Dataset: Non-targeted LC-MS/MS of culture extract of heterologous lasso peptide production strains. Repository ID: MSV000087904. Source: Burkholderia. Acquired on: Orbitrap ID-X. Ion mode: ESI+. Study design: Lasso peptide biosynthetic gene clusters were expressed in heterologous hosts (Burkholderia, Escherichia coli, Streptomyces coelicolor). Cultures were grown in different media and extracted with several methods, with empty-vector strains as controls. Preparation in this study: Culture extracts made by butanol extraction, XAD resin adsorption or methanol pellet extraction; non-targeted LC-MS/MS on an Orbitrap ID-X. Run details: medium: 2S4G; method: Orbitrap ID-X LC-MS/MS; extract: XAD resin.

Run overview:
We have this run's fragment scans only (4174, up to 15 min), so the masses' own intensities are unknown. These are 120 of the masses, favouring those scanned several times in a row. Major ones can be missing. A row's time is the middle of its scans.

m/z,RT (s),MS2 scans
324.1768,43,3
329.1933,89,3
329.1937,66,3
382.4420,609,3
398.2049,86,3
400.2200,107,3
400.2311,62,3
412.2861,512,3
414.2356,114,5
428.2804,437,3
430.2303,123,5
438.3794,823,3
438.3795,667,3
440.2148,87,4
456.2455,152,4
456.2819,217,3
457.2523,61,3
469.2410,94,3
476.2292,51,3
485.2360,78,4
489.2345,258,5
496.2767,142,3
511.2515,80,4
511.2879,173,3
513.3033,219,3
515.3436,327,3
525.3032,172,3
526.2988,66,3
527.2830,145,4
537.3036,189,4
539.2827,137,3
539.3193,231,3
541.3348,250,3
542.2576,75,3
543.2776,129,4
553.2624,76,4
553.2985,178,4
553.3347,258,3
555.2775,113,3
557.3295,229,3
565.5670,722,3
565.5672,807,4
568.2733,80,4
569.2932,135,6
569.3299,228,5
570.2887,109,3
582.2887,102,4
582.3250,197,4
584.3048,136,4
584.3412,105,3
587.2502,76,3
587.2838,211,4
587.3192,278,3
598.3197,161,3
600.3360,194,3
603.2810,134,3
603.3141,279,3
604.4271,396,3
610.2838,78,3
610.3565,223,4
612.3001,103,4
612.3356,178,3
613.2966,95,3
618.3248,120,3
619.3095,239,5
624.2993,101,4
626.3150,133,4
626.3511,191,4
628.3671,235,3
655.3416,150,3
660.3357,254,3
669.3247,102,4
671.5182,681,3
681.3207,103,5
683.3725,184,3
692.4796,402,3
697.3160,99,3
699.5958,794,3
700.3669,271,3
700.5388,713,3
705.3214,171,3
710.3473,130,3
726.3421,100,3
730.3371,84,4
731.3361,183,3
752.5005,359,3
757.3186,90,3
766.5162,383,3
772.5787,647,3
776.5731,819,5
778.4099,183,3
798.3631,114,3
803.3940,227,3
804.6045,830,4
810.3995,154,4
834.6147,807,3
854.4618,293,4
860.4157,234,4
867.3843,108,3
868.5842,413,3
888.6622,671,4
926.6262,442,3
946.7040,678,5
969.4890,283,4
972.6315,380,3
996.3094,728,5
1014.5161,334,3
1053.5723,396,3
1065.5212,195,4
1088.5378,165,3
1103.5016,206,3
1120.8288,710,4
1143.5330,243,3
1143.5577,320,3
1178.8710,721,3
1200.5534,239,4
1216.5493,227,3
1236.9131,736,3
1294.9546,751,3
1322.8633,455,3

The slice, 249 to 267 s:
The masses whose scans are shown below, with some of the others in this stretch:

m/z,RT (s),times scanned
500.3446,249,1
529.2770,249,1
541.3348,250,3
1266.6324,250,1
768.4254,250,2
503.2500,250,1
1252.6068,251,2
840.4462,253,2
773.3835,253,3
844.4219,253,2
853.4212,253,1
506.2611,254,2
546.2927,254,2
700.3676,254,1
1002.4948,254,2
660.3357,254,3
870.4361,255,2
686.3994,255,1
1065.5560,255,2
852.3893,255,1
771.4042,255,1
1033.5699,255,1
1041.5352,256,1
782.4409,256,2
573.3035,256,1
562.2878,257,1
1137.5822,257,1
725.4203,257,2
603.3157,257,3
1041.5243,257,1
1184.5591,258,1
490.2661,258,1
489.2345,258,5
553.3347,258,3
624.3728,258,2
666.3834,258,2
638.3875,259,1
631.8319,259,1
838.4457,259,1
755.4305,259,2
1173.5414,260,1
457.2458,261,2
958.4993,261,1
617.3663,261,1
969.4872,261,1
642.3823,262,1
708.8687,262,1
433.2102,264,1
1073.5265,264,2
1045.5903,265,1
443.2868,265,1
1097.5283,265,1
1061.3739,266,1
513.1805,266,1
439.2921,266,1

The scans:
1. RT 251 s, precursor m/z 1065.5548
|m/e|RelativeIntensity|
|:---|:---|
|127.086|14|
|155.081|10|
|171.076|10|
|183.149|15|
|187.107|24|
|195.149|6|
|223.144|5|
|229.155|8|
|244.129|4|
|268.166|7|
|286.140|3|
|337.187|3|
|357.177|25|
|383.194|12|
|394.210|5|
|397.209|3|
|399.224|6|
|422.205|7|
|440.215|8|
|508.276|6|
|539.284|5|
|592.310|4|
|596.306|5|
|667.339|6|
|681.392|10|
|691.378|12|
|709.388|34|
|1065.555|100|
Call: By mass alone: 171.076 C7H11N2O3+.

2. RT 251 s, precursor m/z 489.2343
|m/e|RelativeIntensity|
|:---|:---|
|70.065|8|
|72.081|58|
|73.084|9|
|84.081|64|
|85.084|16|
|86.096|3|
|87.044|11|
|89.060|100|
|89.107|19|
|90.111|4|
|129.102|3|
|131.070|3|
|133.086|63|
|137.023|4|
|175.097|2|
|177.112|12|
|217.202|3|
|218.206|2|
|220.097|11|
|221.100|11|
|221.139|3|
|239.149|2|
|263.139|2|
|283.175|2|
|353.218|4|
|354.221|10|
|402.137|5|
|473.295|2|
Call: Ion formula probably C24H33N4O7+. A better scan would help confirm this. (p = 0.70).
Peak assignments: 70.065: C4H8N+; 72.081: C4H10N+; 84.081: C5H10N+; 87.044: C4H7O2+; 89.107: C4H13N2+; 220.097: C12H14NO3+; 353.218: C17H29N4O4+ (C7H4O3 lost)

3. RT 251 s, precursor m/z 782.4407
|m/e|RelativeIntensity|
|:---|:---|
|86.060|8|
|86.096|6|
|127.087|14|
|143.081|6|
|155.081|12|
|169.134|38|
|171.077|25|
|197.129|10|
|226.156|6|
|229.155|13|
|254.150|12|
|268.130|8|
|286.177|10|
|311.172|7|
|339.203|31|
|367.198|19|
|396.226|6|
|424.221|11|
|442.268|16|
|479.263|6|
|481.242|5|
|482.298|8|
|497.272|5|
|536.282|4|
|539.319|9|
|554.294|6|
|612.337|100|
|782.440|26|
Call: By mass alone: 171.077 C7H11N2O3+, 169.134 C9H17N2O+, 143.081 C6H11N2O2+, 86.096 C5H12N+, 86.060 C4H8NO+.

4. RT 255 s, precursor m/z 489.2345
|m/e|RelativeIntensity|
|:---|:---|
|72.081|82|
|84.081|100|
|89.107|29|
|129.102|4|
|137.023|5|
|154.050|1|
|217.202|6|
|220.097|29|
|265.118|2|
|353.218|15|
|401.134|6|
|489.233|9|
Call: [M+H]+ of C24H32N4O7, probably Cepaciachelin, NCCCCNC(=O)C(CCCCNC(=O)c1cccc(O)c1O)NC(=O)c1cccc(O)c1O. (p = 0.73). Likely class: Benzene and substituted derivatives.
Ranked candidates for C24H32N4O7 [M+H]+: 73% Cepaciachelin, NCCCCNC(=O)C(CCCCNC(=O)c1cccc(O)c1O)NC(=O)c1cccc(O)c1O; 27% none of these
Peak assignments: 72.081: C4H10N+ from *CCCCN; 84.081: C5H10N+; 89.107: C4H13N2+ from *NCCCCN; 129.102: C6H13N2O+; 137.023: C7H5O3+ from *C(=O)c1cccc(O)c1O; 217.202: C10H25N4O+; 220.097: C12H14NO3+; 353.218: C17H29N4O4+ (C7H4O3 lost); 401.134: C20H21N2O7+ from *C(=O)C(CCCCNC(=O)c1cccc(O)c1O)NC(=O)c1cccc(O)c1O; 489.233: precursor

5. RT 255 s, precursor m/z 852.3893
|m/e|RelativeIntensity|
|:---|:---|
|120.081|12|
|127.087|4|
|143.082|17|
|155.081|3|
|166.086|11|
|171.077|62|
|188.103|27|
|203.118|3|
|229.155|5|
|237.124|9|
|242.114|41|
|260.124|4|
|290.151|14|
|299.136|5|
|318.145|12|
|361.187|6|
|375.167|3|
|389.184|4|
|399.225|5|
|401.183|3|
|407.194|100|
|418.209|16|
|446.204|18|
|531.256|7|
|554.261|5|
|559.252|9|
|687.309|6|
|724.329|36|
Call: Ion formula probably C40H54N9O12+. (p = 0.57).
Ranked candidates for C40H53N9O12 [M+H]+: 14% NC(=O)CCC(NC(=O)CNC(=O)C(Cc1ccc(O)cc1)NC(=O)C1CCCN1)C(=O)NC(CO)C(=O)NCC(=O)NC(Cc1ccccc1)C(=O)N1CCCC1C(=O)O; 86% none of these
Peak assignments: 120.081: C8H10N+; 143.082: C6H11N2O2+; 166.086: C9H12NO2+; 171.077: C7H11N2O3+; 188.103: C7H14N3O3+; 229.155: C11H21N2O3+; 237.124: C12H17N2O3+; 242.114: C10H16N3O4+; 290.151: C15H20N3O3+; 687.309: C31H43N8O10+ (C9H11NO2 lost)

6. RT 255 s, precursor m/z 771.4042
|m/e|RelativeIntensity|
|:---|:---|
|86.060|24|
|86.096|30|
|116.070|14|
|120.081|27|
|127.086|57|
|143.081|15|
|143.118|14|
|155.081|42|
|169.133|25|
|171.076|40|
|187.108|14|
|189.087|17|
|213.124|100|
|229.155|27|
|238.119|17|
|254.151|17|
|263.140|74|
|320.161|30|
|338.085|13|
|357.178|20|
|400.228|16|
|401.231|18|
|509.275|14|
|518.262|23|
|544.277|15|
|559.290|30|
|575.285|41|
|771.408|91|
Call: By mass alone: 171.076 C7H11N2O3+, 143.118 C7H15N2O+, 143.081 C6H11N2O2+, 120.081 C8H10N+, 116.070 C5H10NO2+, 86.096 C5H12N+, 86.060 C4H8NO+. Often a marker: 120.081 (phenylalanine immonium), 86.096 (leucine or isoleucine immonium); isomers are possible.

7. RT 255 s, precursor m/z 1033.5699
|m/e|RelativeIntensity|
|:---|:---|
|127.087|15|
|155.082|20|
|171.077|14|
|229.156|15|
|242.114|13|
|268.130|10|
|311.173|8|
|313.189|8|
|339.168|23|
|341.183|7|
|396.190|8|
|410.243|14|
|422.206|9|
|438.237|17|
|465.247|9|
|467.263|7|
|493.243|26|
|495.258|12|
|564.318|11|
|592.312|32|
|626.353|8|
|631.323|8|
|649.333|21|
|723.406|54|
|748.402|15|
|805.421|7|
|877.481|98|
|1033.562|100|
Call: By mass alone: 171.077 C7H11N2O3+.

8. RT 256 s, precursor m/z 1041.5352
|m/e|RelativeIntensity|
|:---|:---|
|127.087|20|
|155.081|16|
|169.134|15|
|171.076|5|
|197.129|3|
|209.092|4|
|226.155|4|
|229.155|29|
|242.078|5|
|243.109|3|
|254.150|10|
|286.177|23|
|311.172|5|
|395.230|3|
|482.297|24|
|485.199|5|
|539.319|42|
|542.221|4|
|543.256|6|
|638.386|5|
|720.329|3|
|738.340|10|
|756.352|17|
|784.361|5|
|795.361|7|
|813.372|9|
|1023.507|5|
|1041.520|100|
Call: By mass alone: 171.076 C7H11N2O3+, 169.134 C9H17N2O+.

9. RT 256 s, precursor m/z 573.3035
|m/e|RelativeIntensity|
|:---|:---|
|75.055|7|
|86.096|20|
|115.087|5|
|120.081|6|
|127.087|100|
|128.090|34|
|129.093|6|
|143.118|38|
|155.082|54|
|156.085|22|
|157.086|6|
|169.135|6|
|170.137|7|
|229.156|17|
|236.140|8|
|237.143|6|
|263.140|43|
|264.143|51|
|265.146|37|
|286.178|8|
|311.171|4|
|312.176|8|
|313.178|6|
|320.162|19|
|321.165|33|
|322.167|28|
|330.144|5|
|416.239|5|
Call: Likely formula C28H40N6O7 ([M+H]+, ion C28H41N6O7+). (p = 0.83). Likely class: Polypeptides.
Ranked candidates for C28H40N6O7 [M+H]+: 15% CC(C)C(NC(=O)C1CCCN1C(=O)CN)C(=O)NCC(=O)N1CCCC1C(=O)NC(Cc1ccccc1)C(=O)O (in silico); 85% none of these
Peak assignments: 75.055: C2H7N2O+; 86.096: C5H12N+; 115.087: C5H11N2O+; 120.081: C8H10N+; 143.118: C7H15N2O+; 169.135: C9H17N2O+; 236.140: C12H18N3O2+; 263.140: C14H19N2O3+; 265.146: C16H17N4+; 311.171: C14H23N4O4+; 313.178: C16H21N6O+; 322.167: C18H20N5O+; 416.239: C19H34N3O7+ (C9H7N3 lost)

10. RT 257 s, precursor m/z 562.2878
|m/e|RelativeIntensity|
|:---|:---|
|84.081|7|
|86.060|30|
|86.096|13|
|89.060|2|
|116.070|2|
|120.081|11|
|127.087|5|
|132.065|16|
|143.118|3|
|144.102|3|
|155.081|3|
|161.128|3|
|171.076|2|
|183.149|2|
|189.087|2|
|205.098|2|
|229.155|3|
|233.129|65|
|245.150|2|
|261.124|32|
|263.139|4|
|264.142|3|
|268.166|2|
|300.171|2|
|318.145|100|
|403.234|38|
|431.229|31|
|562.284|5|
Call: Likely formula C27H39N5O8 ([M+H]+, ion C27H40N5O8+). (p = 1.00). Likely class: Polypeptides.
Peak assignments: 84.081: C5H10N+; 86.060: C4H8NO+; 86.096: C5H12N+; 120.081: C8H10N+; 132.065: C5H10NO3+; 233.129: C13H17N2O2+; 261.124: C14H17N2O3+; 263.139: C14H19N2O3+; 318.145: C16H20N3O4+; 431.229: C22H31N4O5+ (C5H9NO3 lost); 562.284: precursor

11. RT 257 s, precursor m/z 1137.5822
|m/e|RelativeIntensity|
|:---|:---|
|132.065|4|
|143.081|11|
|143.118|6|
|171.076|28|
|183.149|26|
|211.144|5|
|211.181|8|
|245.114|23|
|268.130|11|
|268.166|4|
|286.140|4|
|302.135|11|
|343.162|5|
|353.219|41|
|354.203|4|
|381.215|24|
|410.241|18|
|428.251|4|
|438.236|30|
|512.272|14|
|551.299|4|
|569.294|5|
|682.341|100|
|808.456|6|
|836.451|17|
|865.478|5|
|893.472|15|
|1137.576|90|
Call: By mass alone: 171.076 C7H11N2O3+, 143.118 C7H15N2O+, 143.081 C6H11N2O2+.

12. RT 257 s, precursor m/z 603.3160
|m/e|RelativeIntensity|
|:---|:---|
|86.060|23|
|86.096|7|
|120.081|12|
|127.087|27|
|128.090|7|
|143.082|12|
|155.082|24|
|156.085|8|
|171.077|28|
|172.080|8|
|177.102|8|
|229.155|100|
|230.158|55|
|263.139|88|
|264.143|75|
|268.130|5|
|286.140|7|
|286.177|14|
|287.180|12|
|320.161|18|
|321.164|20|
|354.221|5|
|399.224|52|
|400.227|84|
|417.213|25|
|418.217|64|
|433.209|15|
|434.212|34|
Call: Likely formula C29H42N6O8 ([M+H]+, ion C29H43N6O8+). (p = 0.85). Likely class: Carboxylic acids and derivatives. A better scan would help confirm this.
Peak assignments: 86.060: C4H8NO+; 86.096: C5H12N+; 120.081: C8H10N+; 143.082: C6H11N2O2+; 171.077: C7H11N2O3+; 177.102: C10H13N2O+; 229.155: C11H21N2O3+; 263.139: C14H19N2O3+; 268.130: C12H18N3O4+; 286.140: C12H20N3O5+; 286.177: C13H24N3O4+; 287.180: C22H23+; 320.161: C16H22N3O4+; 321.164: C25H21+; 354.221: C26H28N+; 399.224: C18H31N4O6+; 417.213: C21H29N4O5+ (C8H14N2O3 lost); 433.209: C21H29N4O6+ (C8H14N2O2 lost); 434.212: C16H30N6O8+•

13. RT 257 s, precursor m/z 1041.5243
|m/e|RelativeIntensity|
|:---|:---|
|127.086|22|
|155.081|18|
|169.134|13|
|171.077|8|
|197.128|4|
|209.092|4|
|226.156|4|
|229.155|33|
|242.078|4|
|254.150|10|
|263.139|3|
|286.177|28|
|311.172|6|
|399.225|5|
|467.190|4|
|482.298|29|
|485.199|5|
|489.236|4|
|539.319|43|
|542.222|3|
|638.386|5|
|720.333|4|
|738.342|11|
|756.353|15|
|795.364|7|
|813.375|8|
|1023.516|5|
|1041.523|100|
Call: Losses from the precursor: H2O to 1023.516. By mass alone: 171.077 C7H11N2O3+, 169.134 C9H17N2O+.

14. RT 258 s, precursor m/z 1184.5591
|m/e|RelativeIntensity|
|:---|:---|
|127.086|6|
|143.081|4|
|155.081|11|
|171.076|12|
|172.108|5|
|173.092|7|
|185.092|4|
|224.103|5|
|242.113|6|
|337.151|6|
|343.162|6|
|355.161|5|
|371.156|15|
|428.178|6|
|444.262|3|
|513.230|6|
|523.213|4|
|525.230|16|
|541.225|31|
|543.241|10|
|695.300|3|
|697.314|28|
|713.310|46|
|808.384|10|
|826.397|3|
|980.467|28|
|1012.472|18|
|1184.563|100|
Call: By mass alone: 173.092 C7H13N2O3+, 172.108 C7H14N3O2+, 171.076 C7H11N2O3+, 143.081 C6H11N2O2+.

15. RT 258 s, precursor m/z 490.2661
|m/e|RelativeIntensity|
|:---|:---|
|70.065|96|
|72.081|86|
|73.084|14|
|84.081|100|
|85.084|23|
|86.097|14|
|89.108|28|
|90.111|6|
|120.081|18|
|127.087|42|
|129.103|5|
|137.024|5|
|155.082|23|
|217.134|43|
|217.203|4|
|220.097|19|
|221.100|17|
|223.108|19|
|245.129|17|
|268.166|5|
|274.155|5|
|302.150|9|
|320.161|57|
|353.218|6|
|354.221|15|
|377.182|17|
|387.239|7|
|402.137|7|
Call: Likely formula C24H35N5O6 ([M+H]+, ion C24H36N5O6+). (p = 1.00). Likely class: Polypeptides.
Peak assignments: 70.065: C4H8N+; 72.081: C4H10N+; 84.081: C5H10N+; 86.097: C5H12N+; 89.108: C4H13N2+; 120.081: C8H10N+; 129.103: C6H13N2O+; 137.024: C7H5O3+; 217.134: C13H17N2O+; 217.203: C10H25N4O+; 220.097: C12H14NO3+; 223.108: C11H15N2O3+; 245.129: C14H17N2O2+; 268.166: C13H22N3O3+; 274.155: C15H20N3O2+; 302.150: C16H20N3O3+ (C8H16N2O3 lost); 320.161: C16H22N3O4+ (C8H14N2O2 lost); 353.218: C17H29N4O4+ (C7H7NO2 lost); 377.182: C18H25N4O5+ (C6H11NO lost); 387.239: C21H31N4O3+ (C3H5NO3 lost)

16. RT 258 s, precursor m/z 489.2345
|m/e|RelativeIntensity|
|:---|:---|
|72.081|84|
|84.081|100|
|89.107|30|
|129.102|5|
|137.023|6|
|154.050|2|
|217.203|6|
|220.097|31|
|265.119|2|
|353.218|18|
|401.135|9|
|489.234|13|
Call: [M+H]+ of C24H32N4O7, probably Cepaciachelin, NCCCCNC(=O)C(CCCCNC(=O)c1cccc(O)c1O)NC(=O)c1cccc(O)c1O. (p = 0.73). Likely class: Benzene and substituted derivatives.
Ranked candidates for C24H32N4O7 [M+H]+: 73% Cepaciachelin, NCCCCNC(=O)C(CCCCNC(=O)c1cccc(O)c1O)NC(=O)c1cccc(O)c1O; 27% none of these
Peak assignments: 72.081: C4H10N+ from *CCCCN; 84.081: C5H10N+; 89.107: C4H13N2+ from *NCCCCN; 129.102: C6H13N2O+; 137.023: C7H5O3+ from *C(=O)c1cccc(O)c1O; 217.203: C10H25N4O+; 220.097: C12H14NO3+; 353.218: C17H29N4O4+ (C7H4O3 lost); 401.135: C20H21N2O7+ from *C(=O)C(CCCCNC(=O)c1cccc(O)c1O)NC(=O)c1cccc(O)c1O; 489.234: precursor

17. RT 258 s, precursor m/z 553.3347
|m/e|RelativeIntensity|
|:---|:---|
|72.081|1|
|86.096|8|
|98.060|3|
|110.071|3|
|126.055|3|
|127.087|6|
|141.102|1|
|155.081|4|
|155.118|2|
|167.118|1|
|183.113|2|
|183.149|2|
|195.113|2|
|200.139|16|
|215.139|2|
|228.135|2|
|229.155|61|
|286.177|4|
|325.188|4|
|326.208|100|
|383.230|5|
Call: Tentatively CCC(C)C(NC(=O)C(N)CC(N)=O)C(=O)N1CCCC1C(=O)N1CCCC1C(=O)NC(CC(C)C)C(=O)O or a related isomer (C26H44N6O7, [M+H]+). (p = 0.53). Likely class: Polypeptides.
Peak assignments: 86.096: C5H12N+; 200.139: C9H18N3O2+; 229.155: C11H21N2O3+; 325.188: C15H25N4O4+; 326.208: C16H28N3O4+; 383.230: C18H31N4O5+ (C8H14N2O2 lost)

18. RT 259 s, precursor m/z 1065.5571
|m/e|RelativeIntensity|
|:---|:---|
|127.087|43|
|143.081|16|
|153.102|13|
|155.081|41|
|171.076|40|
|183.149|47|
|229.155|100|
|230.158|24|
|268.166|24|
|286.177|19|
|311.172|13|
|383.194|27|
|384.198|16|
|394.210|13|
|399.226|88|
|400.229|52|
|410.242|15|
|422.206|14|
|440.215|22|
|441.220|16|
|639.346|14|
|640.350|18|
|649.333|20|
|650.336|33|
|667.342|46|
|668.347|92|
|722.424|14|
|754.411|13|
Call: By mass alone: 171.076 C7H11N2O3+, 153.102 C8H13N2O+, 143.081 C6H11N2O2+.

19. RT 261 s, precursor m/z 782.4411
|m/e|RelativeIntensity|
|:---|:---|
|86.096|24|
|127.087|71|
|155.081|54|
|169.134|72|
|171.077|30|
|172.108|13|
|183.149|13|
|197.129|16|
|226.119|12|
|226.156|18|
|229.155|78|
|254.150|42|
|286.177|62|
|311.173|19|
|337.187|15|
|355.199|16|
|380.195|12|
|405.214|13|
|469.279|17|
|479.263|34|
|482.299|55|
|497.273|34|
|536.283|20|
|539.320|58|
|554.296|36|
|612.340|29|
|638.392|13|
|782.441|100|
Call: By mass alone: 172.108 C7H14N3O2+, 171.077 C7H11N2O3+, 169.134 C9H17N2O+, 86.096 C5H12N+. Often a marker: 86.096 (leucine or isoleucine immonium); isomers are possible.

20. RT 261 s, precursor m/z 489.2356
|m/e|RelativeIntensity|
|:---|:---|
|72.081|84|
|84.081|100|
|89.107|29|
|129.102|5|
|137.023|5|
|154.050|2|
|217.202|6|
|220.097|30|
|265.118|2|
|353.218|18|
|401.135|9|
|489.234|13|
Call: [M+H]+ of C24H32N4O7, probably Cepaciachelin, NCCCCNC(=O)C(CCCCNC(=O)c1cccc(O)c1O)NC(=O)c1cccc(O)c1O. (p = 0.73). Likely class: Benzene and substituted derivatives.
Ranked candidates for C24H32N4O7 [M+H]+: 73% Cepaciachelin, NCCCCNC(=O)C(CCCCNC(=O)c1cccc(O)c1O)NC(=O)c1cccc(O)c1O; 27% none of these
Peak assignments: 72.081: C4H10N+ from *CCCCN; 84.081: C5H10N+; 89.107: C4H13N2+ from *NCCCCN; 129.102: C6H13N2O+; 137.023: C7H5O3+ from *C(=O)c1cccc(O)c1O; 217.202: C10H25N4O+; 220.097: C12H14NO3+; 353.218: C17H29N4O4+ (C7H4O3 lost); 401.135: C20H21N2O7+ from *C(=O)C(CCCCNC(=O)c1cccc(O)c1O)NC(=O)c1cccc(O)c1O; 489.234: precursor

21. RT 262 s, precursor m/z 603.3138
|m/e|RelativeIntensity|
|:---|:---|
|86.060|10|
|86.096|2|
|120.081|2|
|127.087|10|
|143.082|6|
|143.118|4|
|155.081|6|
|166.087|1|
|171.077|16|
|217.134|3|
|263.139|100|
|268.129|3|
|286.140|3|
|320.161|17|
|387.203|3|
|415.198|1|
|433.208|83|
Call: Likely formula C29H42N6O8 ([M+H]+, ion C29H43N6O8+). (p = 0.99). Likely class: Carboxylic acids and derivatives.
Peak assignments: 86.060: C4H8NO+; 143.082: C6H11N2O2+; 143.118: C7H15N2O+; 171.077: C7H11N2O3+; 263.139: C14H19N2O3+; 320.161: C16H22N3O4+; 433.208: C21H29N4O6+ (C8H14N2O2 lost)

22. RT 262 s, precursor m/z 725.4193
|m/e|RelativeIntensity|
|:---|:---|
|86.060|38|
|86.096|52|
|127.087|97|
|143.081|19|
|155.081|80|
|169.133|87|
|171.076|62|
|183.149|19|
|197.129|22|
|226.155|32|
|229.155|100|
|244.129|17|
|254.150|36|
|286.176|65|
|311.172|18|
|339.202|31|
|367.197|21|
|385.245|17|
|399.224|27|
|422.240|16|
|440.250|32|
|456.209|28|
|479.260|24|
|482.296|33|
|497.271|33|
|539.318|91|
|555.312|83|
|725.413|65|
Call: Ranked ion formulas (unconfirmed): C32H61N4O14+ 0.14. By mass alone: 171.076 C7H11N2O3+, 169.133 C9H17N2O+, 143.081 C6H11N2O2+, 86.096 C5H12N+, 86.060 C4H8NO+. Often a marker: 86.096 (leucine or isoleucine immonium); isomers are possible.

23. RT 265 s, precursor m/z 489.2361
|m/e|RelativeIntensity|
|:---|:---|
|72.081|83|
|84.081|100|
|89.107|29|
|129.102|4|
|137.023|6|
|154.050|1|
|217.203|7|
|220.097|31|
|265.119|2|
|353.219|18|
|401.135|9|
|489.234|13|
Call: [M+H]+ of C24H32N4O7, probably Cepaciachelin, NCCCCNC(=O)C(CCCCNC(=O)c1cccc(O)c1O)NC(=O)c1cccc(O)c1O. (p = 0.73). Likely class: Benzene and substituted derivatives.
Ranked candidates for C24H32N4O7 [M+H]+: 73% Cepaciachelin, NCCCCNC(=O)C(CCCCNC(=O)c1cccc(O)c1O)NC(=O)c1cccc(O)c1O; 27% none of these
Peak assignments: 72.081: C4H10N+ from *CCCCN; 84.081: C5H10N+; 89.107: C4H13N2+ from *NCCCCN; 129.102: C6H13N2O+; 137.023: C7H5O3+ from *C(=O)c1cccc(O)c1O; 217.203: C10H25N4O+; 220.097: C12H14NO3+; 353.219: C17H29N4O4+ (C7H4O3 lost); 401.135: C20H21N2O7+ from *C(=O)C(CCCCNC(=O)c1cccc(O)c1O)NC(=O)c1cccc(O)c1O; 489.234: precursor

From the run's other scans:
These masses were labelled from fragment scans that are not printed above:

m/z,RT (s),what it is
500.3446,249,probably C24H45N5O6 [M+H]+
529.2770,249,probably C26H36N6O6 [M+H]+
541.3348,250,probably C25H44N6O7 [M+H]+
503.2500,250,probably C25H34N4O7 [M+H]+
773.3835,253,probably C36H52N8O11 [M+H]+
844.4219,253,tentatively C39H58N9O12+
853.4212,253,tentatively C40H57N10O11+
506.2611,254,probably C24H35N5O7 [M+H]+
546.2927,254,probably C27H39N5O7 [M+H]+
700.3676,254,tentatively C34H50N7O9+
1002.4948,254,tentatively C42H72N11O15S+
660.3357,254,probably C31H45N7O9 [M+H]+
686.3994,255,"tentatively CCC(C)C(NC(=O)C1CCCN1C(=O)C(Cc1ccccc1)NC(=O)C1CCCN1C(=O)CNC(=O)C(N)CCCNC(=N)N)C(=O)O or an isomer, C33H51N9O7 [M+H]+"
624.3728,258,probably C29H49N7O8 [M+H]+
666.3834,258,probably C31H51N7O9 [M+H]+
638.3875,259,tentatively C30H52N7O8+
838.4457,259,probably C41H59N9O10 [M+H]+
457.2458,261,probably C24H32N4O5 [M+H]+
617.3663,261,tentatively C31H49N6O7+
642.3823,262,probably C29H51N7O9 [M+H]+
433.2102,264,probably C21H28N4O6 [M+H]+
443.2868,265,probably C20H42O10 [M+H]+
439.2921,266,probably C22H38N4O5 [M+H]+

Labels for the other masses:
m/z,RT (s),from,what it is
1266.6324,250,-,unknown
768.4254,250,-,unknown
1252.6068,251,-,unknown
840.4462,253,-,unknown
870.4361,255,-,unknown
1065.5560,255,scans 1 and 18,unknown
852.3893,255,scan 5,tentatively C40H54N9O12+
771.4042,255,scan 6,unknown
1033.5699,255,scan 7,unknown
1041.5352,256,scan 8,unknown
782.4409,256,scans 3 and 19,unknown
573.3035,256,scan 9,probably C28H40N6O7 [M+H]+
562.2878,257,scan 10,probably C27H39N5O8 [M+H]+
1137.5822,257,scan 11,unknown
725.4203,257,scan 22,unknown
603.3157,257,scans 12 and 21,probably C29H42N6O8 [M+H]+
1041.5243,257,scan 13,unknown
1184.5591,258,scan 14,unknown
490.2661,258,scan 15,probably C24H35N5O6 [M+H]+
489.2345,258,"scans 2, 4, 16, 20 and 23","likely Cepaciachelin, C24H32N4O7 [M+H]+"
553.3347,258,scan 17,"tentatively CCC(C)C(NC(=O)C(N)CC(N)=O)C(=O)N1CCCC1C(=O)N1CCCC1C(=O)NC(CC(C)C)C(=O)O or an isomer, C26H44N6O7 [M+H]+"
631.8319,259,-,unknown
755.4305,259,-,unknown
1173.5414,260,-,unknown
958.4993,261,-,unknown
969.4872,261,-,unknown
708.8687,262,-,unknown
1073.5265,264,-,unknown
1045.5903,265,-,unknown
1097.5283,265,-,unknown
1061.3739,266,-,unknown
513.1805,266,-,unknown